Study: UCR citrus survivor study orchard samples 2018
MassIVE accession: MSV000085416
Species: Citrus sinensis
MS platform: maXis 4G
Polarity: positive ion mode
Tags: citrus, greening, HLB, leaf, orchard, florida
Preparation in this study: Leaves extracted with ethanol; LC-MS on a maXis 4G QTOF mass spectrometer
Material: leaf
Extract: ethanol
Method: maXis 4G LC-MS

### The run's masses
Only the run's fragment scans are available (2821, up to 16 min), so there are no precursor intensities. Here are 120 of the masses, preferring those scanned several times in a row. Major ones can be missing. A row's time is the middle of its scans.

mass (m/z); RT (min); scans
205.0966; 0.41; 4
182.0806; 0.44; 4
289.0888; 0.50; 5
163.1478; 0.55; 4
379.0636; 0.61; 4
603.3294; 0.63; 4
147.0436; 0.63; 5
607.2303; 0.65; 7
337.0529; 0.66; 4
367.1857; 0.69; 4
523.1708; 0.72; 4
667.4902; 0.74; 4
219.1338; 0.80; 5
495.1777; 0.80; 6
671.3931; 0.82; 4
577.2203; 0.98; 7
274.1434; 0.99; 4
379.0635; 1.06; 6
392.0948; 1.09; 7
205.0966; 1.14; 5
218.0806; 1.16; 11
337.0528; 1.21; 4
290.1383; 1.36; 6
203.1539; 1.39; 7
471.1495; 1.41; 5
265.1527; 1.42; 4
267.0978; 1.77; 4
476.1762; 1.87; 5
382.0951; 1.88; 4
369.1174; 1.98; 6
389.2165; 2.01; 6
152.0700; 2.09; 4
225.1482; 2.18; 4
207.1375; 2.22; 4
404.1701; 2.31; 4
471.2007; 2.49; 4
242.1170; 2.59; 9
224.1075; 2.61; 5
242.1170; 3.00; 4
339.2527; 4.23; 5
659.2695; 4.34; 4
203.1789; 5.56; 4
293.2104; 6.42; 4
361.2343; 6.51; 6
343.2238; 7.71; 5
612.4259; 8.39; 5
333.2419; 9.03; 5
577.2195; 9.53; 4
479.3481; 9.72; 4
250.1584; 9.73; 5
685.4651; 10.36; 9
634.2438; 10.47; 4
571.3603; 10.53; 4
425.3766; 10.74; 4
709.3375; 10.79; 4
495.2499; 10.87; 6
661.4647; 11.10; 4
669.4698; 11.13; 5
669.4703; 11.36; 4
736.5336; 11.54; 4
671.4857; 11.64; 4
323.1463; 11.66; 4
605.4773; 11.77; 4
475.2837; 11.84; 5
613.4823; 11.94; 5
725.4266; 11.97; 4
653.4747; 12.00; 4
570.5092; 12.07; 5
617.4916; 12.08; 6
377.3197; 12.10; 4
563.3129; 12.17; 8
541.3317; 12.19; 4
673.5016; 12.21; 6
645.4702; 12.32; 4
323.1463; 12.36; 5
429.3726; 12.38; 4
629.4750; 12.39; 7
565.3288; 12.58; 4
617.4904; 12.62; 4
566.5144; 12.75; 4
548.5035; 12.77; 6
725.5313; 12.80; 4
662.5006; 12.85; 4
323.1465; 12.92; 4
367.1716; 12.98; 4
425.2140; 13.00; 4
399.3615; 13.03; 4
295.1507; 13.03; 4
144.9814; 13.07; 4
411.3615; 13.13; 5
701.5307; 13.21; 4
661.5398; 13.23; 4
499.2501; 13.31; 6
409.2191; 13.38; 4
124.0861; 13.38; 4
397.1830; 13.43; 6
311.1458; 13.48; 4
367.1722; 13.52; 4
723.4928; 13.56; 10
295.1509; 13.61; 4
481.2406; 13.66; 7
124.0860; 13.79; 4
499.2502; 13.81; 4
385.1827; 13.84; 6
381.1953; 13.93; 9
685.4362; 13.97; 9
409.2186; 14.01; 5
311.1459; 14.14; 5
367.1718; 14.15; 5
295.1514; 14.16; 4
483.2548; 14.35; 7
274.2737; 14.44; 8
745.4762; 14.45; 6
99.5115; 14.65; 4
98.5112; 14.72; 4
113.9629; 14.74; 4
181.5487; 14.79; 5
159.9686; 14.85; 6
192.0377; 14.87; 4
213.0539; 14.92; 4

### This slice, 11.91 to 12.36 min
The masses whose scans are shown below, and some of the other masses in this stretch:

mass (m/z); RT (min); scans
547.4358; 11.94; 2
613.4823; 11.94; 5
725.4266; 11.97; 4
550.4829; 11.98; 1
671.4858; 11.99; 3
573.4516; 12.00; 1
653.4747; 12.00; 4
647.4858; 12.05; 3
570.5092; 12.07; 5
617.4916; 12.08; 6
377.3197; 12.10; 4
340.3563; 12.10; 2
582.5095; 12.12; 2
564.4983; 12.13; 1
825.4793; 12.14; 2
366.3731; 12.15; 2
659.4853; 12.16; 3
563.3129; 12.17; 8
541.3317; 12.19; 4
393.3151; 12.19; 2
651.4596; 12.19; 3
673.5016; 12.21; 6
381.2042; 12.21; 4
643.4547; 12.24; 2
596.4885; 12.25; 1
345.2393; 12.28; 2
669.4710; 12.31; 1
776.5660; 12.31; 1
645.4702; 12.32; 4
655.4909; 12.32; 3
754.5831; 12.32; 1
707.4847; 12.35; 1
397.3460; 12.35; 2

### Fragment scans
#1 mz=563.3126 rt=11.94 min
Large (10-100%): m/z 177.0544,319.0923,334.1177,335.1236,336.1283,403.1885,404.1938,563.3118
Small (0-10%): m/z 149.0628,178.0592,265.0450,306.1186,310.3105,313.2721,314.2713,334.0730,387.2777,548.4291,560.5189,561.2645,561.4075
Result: Tentative formulas, best first: C30H47N2O6S+, score 0.12. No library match.

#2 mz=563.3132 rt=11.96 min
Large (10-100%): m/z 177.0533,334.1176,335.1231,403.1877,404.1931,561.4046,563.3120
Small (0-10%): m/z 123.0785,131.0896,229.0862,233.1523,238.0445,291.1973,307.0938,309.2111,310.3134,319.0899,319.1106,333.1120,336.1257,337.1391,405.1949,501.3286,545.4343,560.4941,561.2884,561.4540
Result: Tentative formulas, best first: C30H47N2O6S+, score 0.28. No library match.

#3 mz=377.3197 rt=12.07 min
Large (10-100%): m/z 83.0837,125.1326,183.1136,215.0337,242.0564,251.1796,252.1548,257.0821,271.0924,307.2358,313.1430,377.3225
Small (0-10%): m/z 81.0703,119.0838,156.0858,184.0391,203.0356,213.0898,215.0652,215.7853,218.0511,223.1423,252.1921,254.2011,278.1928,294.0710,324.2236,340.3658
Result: By mass alone: 125.1326 C9H17+, 81.0703 C6H9+. No confident formula. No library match.

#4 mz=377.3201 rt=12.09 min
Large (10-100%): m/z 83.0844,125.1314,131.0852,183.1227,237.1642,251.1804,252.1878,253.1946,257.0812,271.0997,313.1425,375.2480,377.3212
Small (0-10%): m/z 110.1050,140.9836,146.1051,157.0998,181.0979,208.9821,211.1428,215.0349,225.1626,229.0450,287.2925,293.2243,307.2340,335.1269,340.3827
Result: By mass alone: 157.0998 C12H13+, 131.0852 C10H11+, 125.1314 C9H17+, 83.0844 C6H11+. No confident formula. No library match.

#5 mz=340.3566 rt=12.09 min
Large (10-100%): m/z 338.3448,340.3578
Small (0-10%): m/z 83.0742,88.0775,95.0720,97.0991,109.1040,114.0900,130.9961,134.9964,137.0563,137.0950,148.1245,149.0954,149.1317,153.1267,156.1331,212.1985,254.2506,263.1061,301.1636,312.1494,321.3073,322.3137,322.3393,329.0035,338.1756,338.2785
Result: Composition C22H46NO+; not identified further. This scan alone may not settle the call.

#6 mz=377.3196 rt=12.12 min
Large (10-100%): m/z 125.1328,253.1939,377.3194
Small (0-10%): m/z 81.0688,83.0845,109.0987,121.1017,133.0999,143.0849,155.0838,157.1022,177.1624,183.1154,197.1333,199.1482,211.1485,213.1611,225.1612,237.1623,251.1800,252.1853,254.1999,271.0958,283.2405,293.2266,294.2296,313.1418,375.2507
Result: Tentative composition C28H41+. This scan alone may not settle the call. (p = 0.82)

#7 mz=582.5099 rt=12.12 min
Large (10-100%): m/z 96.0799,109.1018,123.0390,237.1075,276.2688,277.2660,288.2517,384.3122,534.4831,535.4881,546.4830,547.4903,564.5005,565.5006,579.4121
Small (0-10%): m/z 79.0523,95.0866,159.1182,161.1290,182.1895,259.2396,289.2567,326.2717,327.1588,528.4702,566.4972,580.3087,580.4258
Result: Mass differences fit H2O to 564.5005. Composition C35H68NO5+; not identified further. This scan alone may not settle the call.

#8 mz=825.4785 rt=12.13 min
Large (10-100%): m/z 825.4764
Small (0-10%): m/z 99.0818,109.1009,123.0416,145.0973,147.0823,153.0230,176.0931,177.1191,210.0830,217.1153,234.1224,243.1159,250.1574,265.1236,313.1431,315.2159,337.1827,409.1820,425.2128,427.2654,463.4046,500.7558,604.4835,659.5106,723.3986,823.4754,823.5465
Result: By mass alone: 109.1009 C8H13+. No confident formula. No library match.

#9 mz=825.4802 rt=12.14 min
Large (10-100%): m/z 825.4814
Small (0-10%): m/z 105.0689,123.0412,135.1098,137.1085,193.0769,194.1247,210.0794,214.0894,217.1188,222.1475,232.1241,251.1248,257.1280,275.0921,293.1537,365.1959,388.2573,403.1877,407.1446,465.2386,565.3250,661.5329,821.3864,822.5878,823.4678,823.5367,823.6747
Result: By mass alone: 105.0689 C8H9+. No confident formula. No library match.

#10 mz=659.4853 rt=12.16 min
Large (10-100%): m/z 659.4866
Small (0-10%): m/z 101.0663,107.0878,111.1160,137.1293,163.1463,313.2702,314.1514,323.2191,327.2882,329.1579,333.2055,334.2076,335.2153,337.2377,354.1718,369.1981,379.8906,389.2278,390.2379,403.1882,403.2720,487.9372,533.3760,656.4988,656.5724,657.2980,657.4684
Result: Tentative composition C40H67O7+. This scan alone may not settle the call.

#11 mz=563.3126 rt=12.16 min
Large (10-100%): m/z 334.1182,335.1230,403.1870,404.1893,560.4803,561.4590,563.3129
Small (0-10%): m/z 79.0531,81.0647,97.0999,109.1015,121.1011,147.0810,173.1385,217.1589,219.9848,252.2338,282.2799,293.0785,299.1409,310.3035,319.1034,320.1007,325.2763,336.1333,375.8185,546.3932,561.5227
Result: By mass alone: 173.1385 C7H17N4O+, 121.1011 C9H13+, 79.0531 C6H7+. No confident formula. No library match.

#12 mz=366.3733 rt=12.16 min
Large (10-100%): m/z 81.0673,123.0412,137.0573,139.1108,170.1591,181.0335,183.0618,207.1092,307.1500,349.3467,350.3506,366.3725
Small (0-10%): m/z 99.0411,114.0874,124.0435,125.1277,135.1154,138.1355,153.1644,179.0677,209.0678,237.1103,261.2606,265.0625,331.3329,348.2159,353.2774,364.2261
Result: Mass differences fit NH3 to 349.3467. Composition C24H48NO+; not identified further. This scan alone may not settle the call.

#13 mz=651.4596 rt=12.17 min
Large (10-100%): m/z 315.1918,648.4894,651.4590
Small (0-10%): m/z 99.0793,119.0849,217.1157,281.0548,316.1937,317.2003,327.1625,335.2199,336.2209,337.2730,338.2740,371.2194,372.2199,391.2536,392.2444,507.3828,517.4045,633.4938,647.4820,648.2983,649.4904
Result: Tentative composition C39H64NaO6+. This ion alone may not settle the call.

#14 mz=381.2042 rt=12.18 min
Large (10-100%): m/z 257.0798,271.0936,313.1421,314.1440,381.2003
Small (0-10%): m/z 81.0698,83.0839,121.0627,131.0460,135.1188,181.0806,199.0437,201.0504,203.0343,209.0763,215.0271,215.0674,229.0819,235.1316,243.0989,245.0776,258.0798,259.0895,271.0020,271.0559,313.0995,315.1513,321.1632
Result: Mass differences fit C5H8 to 313.1421. Tentative composition C22H30NaO4+. This scan alone may not settle the call.

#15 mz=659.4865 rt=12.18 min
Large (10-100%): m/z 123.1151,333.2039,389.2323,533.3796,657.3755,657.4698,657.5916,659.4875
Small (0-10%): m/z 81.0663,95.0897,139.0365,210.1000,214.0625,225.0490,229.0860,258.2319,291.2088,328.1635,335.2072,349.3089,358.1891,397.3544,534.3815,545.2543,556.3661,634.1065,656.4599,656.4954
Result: Tentative composition C40H67O7+. This scan alone may not settle the call.

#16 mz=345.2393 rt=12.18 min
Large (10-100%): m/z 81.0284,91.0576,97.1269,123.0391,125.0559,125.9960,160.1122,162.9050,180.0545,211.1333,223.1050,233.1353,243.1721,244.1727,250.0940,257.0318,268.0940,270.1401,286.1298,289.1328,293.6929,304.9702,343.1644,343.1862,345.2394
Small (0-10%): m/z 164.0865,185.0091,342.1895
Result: Tentative composition C20H34NaO3+. Much of the strong signal is not assigned to this ion.

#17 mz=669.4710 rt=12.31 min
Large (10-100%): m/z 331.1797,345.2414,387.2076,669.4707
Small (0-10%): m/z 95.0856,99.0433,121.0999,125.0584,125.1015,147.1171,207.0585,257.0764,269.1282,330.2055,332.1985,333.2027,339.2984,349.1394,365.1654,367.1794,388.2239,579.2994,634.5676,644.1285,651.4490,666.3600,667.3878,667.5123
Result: By mass alone: 121.0999 C9H13+, 95.0856 C7H11+. No confident formula. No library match.

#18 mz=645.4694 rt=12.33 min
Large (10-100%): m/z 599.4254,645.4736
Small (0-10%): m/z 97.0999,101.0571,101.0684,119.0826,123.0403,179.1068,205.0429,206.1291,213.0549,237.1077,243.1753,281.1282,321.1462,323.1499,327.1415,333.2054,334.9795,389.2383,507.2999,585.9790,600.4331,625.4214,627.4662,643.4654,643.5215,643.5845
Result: Mass differences fit C2H6O to 599.4254. No confident formula. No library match.

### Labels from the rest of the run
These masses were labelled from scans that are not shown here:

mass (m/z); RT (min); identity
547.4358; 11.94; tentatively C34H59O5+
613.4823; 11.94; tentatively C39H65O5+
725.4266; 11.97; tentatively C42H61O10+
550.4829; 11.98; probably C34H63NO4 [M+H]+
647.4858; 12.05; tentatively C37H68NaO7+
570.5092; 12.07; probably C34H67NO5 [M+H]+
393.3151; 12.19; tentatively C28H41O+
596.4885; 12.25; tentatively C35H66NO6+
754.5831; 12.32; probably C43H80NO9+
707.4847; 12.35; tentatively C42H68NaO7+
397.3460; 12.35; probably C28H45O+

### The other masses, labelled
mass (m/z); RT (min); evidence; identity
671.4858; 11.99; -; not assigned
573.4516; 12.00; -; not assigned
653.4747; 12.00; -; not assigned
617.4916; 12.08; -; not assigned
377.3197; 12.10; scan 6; tentatively C28H41+
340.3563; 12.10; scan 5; probably C22H46NO+
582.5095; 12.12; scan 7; probably C35H68NO5+
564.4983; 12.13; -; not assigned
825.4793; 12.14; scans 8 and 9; not assigned
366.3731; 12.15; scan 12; probably C24H48NO+
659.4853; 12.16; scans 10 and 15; tentatively C40H67O7+
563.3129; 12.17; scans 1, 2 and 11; not assigned
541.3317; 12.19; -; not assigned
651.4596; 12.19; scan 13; tentatively C39H64NaO6+
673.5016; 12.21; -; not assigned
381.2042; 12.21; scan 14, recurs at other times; tentatively C22H30NaO4+ (perhaps background, or a peak's tail)
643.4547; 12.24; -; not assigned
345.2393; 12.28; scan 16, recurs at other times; tentatively C20H34NaO3+ (the spectrum may be mixed) (perhaps background, or a peak's tail)
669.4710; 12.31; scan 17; not assigned
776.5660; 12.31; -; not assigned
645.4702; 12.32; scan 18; not assigned
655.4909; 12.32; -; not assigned